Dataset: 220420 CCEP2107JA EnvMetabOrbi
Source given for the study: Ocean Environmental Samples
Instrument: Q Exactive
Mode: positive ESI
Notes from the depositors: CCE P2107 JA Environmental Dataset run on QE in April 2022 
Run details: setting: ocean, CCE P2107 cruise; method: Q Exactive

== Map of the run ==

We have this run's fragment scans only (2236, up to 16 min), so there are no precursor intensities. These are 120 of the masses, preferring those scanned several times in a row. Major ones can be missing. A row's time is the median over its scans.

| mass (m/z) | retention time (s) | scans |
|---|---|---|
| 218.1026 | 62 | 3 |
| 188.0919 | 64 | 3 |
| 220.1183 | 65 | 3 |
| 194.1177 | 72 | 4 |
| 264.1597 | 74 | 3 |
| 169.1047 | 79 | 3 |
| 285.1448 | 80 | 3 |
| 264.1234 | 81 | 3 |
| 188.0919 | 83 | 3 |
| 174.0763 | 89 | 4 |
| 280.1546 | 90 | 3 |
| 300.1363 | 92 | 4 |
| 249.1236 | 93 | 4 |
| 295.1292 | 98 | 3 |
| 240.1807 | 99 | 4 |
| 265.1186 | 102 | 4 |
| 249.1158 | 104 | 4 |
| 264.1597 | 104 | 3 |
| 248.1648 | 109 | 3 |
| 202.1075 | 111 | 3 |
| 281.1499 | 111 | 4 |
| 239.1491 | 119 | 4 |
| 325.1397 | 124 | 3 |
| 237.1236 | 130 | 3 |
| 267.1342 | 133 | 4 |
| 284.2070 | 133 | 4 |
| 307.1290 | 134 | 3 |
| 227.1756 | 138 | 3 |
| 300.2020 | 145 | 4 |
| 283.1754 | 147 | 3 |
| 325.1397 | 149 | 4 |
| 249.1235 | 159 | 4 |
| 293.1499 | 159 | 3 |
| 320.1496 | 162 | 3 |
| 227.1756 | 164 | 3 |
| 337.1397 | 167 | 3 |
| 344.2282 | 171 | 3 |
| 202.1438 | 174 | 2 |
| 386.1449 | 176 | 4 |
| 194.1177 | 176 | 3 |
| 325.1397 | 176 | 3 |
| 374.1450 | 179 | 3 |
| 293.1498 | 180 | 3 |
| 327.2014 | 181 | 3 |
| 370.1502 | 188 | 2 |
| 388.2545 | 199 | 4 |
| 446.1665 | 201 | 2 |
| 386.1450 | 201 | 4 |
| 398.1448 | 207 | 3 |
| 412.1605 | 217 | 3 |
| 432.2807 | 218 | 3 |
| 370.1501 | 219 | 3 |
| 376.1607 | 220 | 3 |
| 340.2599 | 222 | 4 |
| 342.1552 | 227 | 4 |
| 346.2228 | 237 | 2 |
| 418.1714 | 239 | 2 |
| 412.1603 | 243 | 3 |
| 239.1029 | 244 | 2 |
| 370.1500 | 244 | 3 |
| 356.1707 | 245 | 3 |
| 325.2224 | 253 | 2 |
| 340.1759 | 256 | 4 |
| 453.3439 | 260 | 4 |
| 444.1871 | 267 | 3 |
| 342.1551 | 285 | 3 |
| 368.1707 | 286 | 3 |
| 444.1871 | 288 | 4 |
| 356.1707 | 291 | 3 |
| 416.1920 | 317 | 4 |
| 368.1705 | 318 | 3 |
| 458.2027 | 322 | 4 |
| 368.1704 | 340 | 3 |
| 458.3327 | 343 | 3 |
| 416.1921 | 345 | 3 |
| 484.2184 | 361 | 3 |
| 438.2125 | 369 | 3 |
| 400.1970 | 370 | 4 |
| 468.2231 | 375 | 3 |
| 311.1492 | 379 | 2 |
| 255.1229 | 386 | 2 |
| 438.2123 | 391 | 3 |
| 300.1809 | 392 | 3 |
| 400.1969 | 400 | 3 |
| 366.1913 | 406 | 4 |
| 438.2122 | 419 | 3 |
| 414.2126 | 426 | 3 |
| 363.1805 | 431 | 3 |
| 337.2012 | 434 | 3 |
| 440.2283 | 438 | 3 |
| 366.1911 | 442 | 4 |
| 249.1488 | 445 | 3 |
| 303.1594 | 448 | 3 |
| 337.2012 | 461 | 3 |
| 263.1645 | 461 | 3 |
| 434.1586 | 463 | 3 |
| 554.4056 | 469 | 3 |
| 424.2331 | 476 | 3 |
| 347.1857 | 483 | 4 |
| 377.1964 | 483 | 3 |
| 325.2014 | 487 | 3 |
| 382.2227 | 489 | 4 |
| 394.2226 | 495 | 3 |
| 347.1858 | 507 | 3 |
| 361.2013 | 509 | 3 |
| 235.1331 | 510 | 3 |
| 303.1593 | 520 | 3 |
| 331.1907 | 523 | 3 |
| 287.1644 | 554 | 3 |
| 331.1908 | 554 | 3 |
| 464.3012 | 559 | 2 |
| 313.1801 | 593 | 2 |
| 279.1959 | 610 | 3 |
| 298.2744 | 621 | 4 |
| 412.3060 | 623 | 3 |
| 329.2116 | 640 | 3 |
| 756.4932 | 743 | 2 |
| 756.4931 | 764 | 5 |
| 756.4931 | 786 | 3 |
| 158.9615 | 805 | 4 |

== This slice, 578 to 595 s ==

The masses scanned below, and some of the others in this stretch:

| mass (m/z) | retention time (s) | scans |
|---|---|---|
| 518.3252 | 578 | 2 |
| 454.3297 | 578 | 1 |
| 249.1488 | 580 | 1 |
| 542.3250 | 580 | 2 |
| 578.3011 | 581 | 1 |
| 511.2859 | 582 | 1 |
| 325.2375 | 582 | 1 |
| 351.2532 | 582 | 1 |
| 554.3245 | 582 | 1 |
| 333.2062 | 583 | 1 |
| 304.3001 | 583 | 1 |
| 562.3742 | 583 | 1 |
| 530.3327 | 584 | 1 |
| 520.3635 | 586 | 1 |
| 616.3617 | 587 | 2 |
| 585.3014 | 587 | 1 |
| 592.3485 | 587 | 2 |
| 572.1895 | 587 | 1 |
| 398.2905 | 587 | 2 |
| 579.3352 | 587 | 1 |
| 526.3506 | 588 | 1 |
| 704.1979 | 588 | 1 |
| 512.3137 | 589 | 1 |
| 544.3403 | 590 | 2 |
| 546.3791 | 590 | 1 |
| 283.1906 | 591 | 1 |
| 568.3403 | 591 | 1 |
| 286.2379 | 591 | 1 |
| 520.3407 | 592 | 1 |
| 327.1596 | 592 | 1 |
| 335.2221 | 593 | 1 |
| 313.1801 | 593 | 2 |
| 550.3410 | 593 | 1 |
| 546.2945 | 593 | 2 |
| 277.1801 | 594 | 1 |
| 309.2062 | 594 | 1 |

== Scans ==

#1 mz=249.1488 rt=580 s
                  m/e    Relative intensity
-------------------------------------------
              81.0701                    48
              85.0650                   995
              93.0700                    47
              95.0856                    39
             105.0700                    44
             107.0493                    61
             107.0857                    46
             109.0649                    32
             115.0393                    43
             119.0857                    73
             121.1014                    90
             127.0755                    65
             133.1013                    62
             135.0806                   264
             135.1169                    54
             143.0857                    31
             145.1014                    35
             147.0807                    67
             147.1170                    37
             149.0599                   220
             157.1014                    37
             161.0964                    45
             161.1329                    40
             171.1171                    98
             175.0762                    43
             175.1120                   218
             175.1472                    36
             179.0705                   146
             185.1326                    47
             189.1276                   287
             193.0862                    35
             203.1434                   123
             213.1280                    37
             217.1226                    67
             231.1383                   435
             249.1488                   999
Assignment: Composition C15H21O3+; not identified further. (p = 1.00).
Peak formulas, by exact mass:
- m/z 249.1488 C15H21O3+ (precursor)
- m/z 231.1383 C15H19O2+
- m/z 217.1226 C14H17O2+
- m/z 203.1434 C14H19O+
- m/z 189.1276 C13H17O+
- m/z 185.1326 C14H17+
- m/z 179.0705 C10H11O3+
- m/z 175.1120 C12H15O+
- m/z 175.0762 C11H11O2+
- m/z 171.1171 C13H15+
- m/z 161.1329 C12H17+
- m/z 161.0964 C11H13O+
- m/z 149.0599 C9H9O2+
- m/z 147.0807 C10H11O+
- m/z 135.1169 C10H15+
- m/z 135.0806 C9H11O+
- m/z 127.0755 C7H11O2+
- m/z 121.1014 C9H13+
- m/z 119.0857 C9H11+
- m/z 115.0393 C5H7O3+
- m/z 107.0857 C8H11+
- m/z 107.0493 C7H7O+
- m/z 105.0700 C8H9+
- m/z 93.0700 C7H9+
- m/z 85.0650 C5H9O+
- m/z 81.0701 C6H9+

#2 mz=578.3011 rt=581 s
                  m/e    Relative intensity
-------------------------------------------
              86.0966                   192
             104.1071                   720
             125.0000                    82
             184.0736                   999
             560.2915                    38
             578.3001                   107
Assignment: Small ions: 104.1071 C5H14NO+, 86.0966 C5H12N+. Often a marker: 104.1071 (choline); isomers are possible. Formula: undetermined. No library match.

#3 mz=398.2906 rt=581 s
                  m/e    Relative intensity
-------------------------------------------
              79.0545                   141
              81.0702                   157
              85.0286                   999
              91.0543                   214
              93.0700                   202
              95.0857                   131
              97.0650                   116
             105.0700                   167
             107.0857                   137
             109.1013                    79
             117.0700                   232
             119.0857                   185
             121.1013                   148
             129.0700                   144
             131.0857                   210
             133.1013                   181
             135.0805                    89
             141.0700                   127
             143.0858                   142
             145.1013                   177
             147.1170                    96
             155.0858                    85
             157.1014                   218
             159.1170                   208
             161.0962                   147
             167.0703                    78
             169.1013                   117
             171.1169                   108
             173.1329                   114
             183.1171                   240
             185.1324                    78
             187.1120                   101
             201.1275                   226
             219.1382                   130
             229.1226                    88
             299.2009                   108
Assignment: Composition C22H40NO5+; not identified further. (p = 1.00).
Peak formulas, by exact mass:
- m/z 299.2009 C20H27O2+
- m/z 201.1275 C14H17O+
- m/z 187.1120 C13H15O+
- m/z 185.1324 C14H17+
- m/z 183.1171 C14H15+
- m/z 173.1329 C13H17+
- m/z 171.1169 C13H15+
- m/z 169.1013 C13H13+
- m/z 167.0703 C9H11O3+
- m/z 161.0962 C11H13O+
- m/z 159.1170 C12H15+
- m/z 157.1014 C12H13+
- m/z 155.0858 C12H11+
- m/z 147.1170 C11H15+
- m/z 143.0858 C11H11+
- m/z 141.0700 C11H9+
- m/z 135.0805 C9H11O+
- m/z 131.0857 C10H11+
- m/z 129.0700 C10H9+
- m/z 121.1013 C9H13+
- m/z 119.0857 C9H11+
- m/z 117.0700 C9H9+
- m/z 109.1013 C8H13+
- m/z 107.0857 C8H11+
- m/z 105.0700 C8H9+
- m/z 97.0650 C6H9O+
- m/z 95.0857 C7H11+
- m/z 93.0700 C7H9+
- m/z 91.0543 C7H7+
- m/z 85.0286 C4H5O2+
- m/z 81.0702 C6H9+
- m/z 79.0545 C6H7+

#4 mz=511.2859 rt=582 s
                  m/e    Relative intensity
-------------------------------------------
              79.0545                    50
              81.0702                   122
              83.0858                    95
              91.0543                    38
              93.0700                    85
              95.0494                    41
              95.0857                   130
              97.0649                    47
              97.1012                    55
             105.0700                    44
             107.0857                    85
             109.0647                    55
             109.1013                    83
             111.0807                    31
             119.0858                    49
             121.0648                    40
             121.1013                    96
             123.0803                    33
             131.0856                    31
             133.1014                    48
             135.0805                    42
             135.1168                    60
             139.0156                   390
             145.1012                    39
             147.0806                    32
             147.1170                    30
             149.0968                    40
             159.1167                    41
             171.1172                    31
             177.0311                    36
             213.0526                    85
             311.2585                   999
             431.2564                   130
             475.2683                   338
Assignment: Small ions: 135.1168 C10H15+, 121.1013 C9H13+, 109.1013 C8H13+, 109.0647 C7H9O+, 107.0857 C8H11+, 97.1012 C7H13+, 95.0857 C7H11+, 93.0700 C7H9+, 83.0858 C6H11+, 81.0702 C6H9+, 79.0545 C6H7+. Formula: undetermined. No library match.

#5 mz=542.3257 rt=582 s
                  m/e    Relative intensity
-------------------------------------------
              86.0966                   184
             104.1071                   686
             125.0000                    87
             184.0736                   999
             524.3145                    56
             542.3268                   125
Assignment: LPC 20:5, C28H48NO7P, [M+H]+; lysophosphatidylcholine by its class-specific fragments.
Peak formulas, by exact mass:
- m/z 542.3268 C28H49NO7P+ (precursor)
- m/z 524.3145 C28H47NO6P+
- m/z 184.0736 C5H15NO4P+
- m/z 125.0000 C2H6O4P+
- m/z 104.1071 C5H14NO+
- m/z 86.0966 C5H12N+

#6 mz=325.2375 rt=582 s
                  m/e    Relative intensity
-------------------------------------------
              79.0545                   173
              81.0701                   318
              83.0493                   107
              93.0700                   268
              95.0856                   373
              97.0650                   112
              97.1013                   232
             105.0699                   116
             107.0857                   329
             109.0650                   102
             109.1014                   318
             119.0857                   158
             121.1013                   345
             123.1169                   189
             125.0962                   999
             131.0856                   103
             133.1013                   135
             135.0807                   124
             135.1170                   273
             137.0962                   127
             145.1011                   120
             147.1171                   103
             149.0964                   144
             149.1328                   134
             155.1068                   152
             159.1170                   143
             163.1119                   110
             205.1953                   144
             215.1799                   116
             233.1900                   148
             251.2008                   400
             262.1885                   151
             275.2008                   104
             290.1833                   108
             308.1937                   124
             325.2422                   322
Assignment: Composition C19H33O4+; not identified further. (p = 0.99).
Peak formulas, by exact mass:
- m/z 275.2008 C18H27O2+
- m/z 251.2008 C16H27O2+
- m/z 233.1900 C16H25O+
- m/z 215.1799 C16H23+
- m/z 205.1953 C15H25+
- m/z 163.1119 C11H15O+
- m/z 159.1170 C12H15+
- m/z 155.1068 C9H15O2+
- m/z 149.1328 C11H17+
- m/z 149.0964 C10H13O+
- m/z 147.1171 C11H15+
- m/z 137.0962 C9H13O+
- m/z 135.1170 C10H15+
- m/z 135.0807 C9H11O+
- m/z 131.0856 C10H11+
- m/z 125.0962 C8H13O+
- m/z 123.1169 C9H15+
- m/z 121.1013 C9H13+
- m/z 119.0857 C9H11+
- m/z 109.1014 C8H13+
- m/z 109.0650 C7H9O+
- m/z 107.0857 C8H11+
- m/z 105.0699 C8H9+
- m/z 97.1013 C7H13+
- m/z 97.0650 C6H9O+
- m/z 95.0856 C7H11+
- m/z 93.0700 C7H9+
- m/z 83.0493 C5H7O+
- m/z 81.0701 C6H9+
- m/z 79.0545 C6H7+

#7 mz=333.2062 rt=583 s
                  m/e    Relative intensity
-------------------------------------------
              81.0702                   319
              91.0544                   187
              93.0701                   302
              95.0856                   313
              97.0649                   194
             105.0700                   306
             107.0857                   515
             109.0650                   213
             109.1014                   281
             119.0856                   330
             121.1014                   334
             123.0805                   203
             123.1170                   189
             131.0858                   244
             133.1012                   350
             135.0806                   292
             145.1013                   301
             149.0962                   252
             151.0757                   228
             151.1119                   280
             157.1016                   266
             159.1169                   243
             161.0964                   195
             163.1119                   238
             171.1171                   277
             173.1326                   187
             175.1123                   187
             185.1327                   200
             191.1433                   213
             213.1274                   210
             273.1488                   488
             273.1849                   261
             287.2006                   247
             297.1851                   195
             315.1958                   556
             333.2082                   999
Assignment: Composition C20H29O4+; not identified further. (p = 1.00).
Peak formulas, by exact mass:
- m/z 333.2082 C20H29O4+ (precursor)
- m/z 315.1958 C20H27O3+
- m/z 297.1851 C20H25O2+
- m/z 287.2006 C19H27O2+
- m/z 273.1849 C18H25O2+
- m/z 273.1488 C17H21O3+
- m/z 213.1274 C15H17O+
- m/z 191.1433 C13H19O+
- m/z 185.1327 C14H17+
- m/z 175.1123 C12H15O+
- m/z 173.1326 C13H17+
- m/z 171.1171 C13H15+
- m/z 163.1119 C11H15O+
- m/z 161.0964 C11H13O+
- m/z 159.1169 C12H15+
- m/z 157.1016 C12H13+
- m/z 151.1119 C10H15O+
- m/z 151.0757 C9H11O2+
- m/z 149.0962 C10H13O+
- m/z 135.0806 C9H11O+
- m/z 131.0858 C10H11+
- m/z 123.1170 C9H15+
- m/z 123.0805 C8H11O+
- m/z 121.1014 C9H13+
- m/z 119.0856 C9H11+
- m/z 109.1014 C8H13+
- m/z 109.0650 C7H9O+
- m/z 107.0857 C8H11+
- m/z 105.0700 C8H9+
- m/z 97.0649 C6H9O+
- m/z 95.0856 C7H11+
- m/z 93.0701 C7H9+
- m/z 91.0544 C7H7+
- m/z 81.0702 C6H9+

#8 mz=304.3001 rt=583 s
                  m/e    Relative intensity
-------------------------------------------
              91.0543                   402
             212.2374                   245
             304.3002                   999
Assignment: Benzododecinium, CCCCCCCCCCCC[N+](C)(C)Cc1ccccc1 or a close isomer (C21H38N, [M]+). (p = 0.97). Class: Benzene and substituted derivatives.
Peak formulas, by exact mass:
- m/z 304.3002 C21H38N+ (precursor)
- m/z 212.2374 C14H30N+
- m/z 91.0543 C7H7+

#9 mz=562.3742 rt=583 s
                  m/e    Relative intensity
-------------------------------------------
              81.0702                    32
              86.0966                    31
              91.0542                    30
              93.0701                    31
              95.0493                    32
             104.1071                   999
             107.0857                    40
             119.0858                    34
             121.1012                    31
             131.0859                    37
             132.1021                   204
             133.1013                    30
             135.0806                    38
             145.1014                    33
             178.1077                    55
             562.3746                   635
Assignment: Tentatively LDGCC 22:6, CCC=CCC=CCC=CCC=CCC=CCC=CCCC(=O)OCC(O)COC(OCC[N+](C)(C)C)C(=O)[O-] or a related isomer (C32H51NO7, [M+H]+). (p = 0.64).
Peak formulas, by exact mass:
- m/z 562.3746 C32H52NO7+ (precursor)
- m/z 178.1077 C7H16NO4+
- m/z 132.1021 C6H14NO2+
- m/z 107.0857 C8H11+
- m/z 104.1071 C5H14NO+

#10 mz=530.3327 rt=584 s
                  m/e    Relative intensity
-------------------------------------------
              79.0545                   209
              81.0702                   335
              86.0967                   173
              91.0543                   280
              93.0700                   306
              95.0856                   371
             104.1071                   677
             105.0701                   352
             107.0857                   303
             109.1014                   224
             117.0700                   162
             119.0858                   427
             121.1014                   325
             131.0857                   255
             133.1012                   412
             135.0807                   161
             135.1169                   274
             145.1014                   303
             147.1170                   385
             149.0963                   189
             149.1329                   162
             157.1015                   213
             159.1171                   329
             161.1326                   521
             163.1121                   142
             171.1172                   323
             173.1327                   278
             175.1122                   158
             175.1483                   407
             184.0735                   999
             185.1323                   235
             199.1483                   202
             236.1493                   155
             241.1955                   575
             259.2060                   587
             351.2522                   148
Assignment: Small ions: 173.1327 C13H17+, 171.1172 C13H15+, 163.1121 C11H15O+, 161.1326 C12H17+, 159.1171 C12H15+, 157.1015 C12H13+, 149.1329 C11H17+, 149.0963 C10H13O+, 147.1170 C11H15+, 135.1169 C10H15+, 135.0807 C9H11O+, 131.0857 C10H11+, 121.1014 C9H13+, 119.0858 C9H11+, 117.0700 C9H9+, 109.1014 C8H13+, 107.0857 C8H11+, 105.0701 C8H9+, 104.1071 C5H14NO+, 95.0856 C7H11+, 93.0700 C7H9+, 91.0543 C7H7+, 86.0967 C5H12N+, 81.0702 C6H9+, 79.0545 C6H7+. Often a marker: 104.1071 (choline), 91.0543 (benzyl or tropylium); isomers are possible. Formula: undetermined. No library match.

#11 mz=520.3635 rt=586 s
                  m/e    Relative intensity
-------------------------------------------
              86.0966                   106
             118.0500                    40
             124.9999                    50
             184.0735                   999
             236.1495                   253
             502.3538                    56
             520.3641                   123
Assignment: Lipid: LDGTS 20:5 (C30H49NO6, [M+H]+). Double-bond position and branching are not determined.
Peak formulas, by exact mass:
- m/z 520.3641 C30H50NO6+ (precursor)
- m/z 502.3538 C30H48NO5+
- m/z 236.1495 C10H22NO5+
- m/z 118.0500 C4H8NO3+

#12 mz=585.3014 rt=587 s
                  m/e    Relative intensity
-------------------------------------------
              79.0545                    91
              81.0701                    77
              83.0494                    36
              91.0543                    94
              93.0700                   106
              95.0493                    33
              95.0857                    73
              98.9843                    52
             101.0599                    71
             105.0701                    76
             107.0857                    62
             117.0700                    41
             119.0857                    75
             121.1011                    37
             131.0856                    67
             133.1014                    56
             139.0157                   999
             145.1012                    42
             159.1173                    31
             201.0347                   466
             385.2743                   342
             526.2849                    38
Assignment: Small ions: 131.0856 C10H11+, 119.0857 C9H11+, 107.0857 C8H11+, 105.0701 C8H9+, 101.0599 C5H9O2+, 95.0857 C7H11+, 93.0700 C7H9+, 91.0543 C7H7+, 81.0701 C6H9+, 79.0545 C6H7+. Formula: undetermined. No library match.

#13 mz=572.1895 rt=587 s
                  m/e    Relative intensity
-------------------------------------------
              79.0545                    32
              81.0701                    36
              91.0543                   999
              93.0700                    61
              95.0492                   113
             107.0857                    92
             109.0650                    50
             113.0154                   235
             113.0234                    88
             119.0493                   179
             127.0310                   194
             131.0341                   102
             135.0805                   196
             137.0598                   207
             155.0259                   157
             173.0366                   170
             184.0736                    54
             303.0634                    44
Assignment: Small ions: 137.0598 C8H9O2+, 135.0805 C9H11O+, 131.0341 C5H7O4+, 113.0234 C5H5O3+, 109.0650 C7H9O+, 107.0857 C8H11+, 95.0492 C6H7O+, 93.0700 C7H9+, 91.0543 C7H7+. Often a marker: 91.0543 (benzyl or tropylium); isomers are possible. Ranked ion formulas (unconfirmed): C25H35NO12P+, score 0.29. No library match.

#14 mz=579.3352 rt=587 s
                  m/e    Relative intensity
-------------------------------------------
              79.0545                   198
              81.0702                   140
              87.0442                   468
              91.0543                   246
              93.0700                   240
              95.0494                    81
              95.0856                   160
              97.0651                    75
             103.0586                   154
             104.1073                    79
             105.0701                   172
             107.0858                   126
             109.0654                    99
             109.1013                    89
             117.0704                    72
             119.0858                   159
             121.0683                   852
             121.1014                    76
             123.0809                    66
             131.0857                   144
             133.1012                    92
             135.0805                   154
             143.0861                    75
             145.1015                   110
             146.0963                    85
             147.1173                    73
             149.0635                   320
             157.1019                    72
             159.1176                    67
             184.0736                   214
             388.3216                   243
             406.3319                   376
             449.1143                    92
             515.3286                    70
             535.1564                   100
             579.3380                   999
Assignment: Small ions: 147.1173 C11H15+, 146.0963 C10H12N+, 143.0861 C11H11+, 135.0805 C9H11O+, 131.0857 C10H11+, 123.0809 C8H11O+, 121.1014 C9H13+, 119.0858 C9H11+, 117.0704 C9H9+, 109.1013 C8H13+, 109.0654 C7H9O+, 107.0858 C8H11+, 105.0701 C8H9+, 104.1073 C5H14NO+, 97.0651 C6H9O+, 95.0856 C7H11+, 95.0494 C6H7O+, 93.0700 C7H9+, 91.0543 C7H7+, 87.0442 C4H7O2+, 81.0702 C6H9+, 79.0545 C6H7+. Often a marker: 91.0543 (benzyl or tropylium); isomers are possible. Formula: undetermined. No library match.

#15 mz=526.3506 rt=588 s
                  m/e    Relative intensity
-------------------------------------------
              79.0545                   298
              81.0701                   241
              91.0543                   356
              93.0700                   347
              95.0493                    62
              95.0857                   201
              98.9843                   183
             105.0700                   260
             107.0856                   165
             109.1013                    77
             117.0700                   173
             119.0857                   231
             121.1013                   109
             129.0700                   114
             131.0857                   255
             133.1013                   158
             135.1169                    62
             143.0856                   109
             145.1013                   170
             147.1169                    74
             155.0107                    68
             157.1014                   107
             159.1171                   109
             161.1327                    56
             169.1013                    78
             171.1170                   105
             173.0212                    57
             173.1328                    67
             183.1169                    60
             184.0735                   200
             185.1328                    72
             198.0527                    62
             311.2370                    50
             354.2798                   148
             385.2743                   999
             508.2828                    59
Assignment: Composition C25H53NO8P+; not identified further. (p = 0.93). Class: Glycerophospholipids. A better scan would help confirm this.
Peak formulas, by exact mass:
- m/z 198.0527 C5H13NO5P+
- m/z 185.1328 C14H17+
- m/z 184.0735 C5H15NO4P+
- m/z 183.1169 C14H15+
- m/z 173.1328 C13H17+
- m/z 173.0212 C3H10O6P+
- m/z 171.1170 C13H15+
- m/z 169.1013 C13H13+
- m/z 161.1327 C12H17+
- m/z 159.1171 C12H15+
- m/z 157.1014 C12H13+
- m/z 155.0107 C3H8O5P+
- m/z 147.1169 C11H15+
- m/z 143.0856 C11H11+
- m/z 135.1169 C10H15+
- m/z 131.0857 C10H11+
- m/z 129.0700 C10H9+
- m/z 121.1013 C9H13+
- m/z 119.0857 C9H11+
- m/z 117.0700 C9H9+
- m/z 109.1013 C8H13+
- m/z 107.0856 C8H11+
- m/z 105.0700 C8H9+
- m/z 98.9843 H4O4P+
- m/z 95.0857 C7H11+
- m/z 95.0493 C6H7O+
- m/z 93.0700 C7H9+
- m/z 91.0543 C7H7+
- m/z 81.0701 C6H9+
- m/z 79.0545 C6H7+

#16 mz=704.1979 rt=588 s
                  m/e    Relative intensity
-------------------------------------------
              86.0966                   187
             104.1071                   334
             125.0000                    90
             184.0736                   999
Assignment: Small ions: 104.1071 C5H14NO+, 86.0966 C5H12N+. Often a marker: 104.1071 (choline); isomers are possible. Formula: undetermined. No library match.

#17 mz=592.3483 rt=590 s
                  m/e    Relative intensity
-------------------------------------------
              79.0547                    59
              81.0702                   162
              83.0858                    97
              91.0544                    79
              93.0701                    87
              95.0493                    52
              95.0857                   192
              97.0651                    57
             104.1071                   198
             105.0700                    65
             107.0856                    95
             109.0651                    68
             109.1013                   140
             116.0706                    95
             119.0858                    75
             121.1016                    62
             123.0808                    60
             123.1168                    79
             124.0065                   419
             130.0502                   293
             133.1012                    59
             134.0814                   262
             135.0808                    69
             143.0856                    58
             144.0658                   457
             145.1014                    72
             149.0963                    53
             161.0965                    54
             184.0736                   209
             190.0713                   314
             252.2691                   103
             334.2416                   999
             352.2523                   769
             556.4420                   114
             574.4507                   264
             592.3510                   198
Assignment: Ion formula probably C32H50NO9+. A better scan would help confirm this.

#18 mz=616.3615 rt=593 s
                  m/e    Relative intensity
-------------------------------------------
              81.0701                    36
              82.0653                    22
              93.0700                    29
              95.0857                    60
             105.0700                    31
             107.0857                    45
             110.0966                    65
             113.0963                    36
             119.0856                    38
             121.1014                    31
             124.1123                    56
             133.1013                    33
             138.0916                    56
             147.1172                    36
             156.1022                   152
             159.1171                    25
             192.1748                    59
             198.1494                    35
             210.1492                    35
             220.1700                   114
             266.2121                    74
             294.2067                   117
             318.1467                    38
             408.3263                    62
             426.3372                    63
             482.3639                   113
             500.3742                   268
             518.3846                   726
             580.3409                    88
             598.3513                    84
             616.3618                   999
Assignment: Losses from the precursor: H2O to 598.3513, 2 H2O to 580.3409, H3PO4 to 518.3846. Small ions: 156.1022 C8H14NO2+, 138.0916 C8H12NO+, 124.1123 C8H14N+, 119.0856 C9H11+, 113.0963 C7H13O+, 110.0966 C7H12N+, 107.0857 C8H11+, 95.0857 C7H11+. Ranked ion formulas (unconfirmed): C33H55KNO7+, score 0.29. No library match.

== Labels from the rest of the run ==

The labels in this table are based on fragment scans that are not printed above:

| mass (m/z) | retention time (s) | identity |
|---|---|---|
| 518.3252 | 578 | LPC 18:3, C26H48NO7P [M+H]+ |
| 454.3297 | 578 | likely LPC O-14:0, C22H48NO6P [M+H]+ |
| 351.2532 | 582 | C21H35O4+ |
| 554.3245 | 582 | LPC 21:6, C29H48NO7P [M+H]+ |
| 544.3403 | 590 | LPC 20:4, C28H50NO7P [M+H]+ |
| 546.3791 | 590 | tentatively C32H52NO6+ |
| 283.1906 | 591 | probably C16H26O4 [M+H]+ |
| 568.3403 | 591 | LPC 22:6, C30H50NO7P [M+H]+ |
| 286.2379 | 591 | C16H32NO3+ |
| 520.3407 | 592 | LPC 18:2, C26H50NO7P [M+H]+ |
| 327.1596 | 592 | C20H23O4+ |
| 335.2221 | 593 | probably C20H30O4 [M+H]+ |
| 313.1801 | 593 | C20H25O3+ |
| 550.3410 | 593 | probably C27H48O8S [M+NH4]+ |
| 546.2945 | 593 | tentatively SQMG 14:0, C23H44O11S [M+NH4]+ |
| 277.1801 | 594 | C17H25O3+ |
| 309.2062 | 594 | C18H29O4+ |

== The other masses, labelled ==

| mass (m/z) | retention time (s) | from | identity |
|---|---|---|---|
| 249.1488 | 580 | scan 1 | C15H21O3+ |
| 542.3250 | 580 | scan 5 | LPC 20:5, C28H48NO7P [M+H]+ |
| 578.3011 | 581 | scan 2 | not assigned |
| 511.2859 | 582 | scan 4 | not assigned |
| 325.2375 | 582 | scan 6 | C19H33O4+ |
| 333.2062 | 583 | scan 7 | C20H29O4+ |
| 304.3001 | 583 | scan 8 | Benzododecinium or an isomer, C21H38N [M]+, usually a lab contaminant |
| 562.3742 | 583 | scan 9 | tentatively LDGCC 22:6 or an isomer, C32H51NO7 [M+H]+ |
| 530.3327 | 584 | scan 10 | not assigned |
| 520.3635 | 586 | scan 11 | LDGTS 20:5, C30H49NO6 [M+H]+ |
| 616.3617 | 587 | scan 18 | not assigned |
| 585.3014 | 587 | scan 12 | not assigned |
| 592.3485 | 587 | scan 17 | tentatively C32H50NO9+ |
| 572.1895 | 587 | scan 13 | not assigned |
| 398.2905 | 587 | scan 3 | C22H40NO5+ |
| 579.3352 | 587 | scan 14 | not assigned |
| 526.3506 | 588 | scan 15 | probably C25H53NO8P+ |
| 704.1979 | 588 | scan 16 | not assigned |
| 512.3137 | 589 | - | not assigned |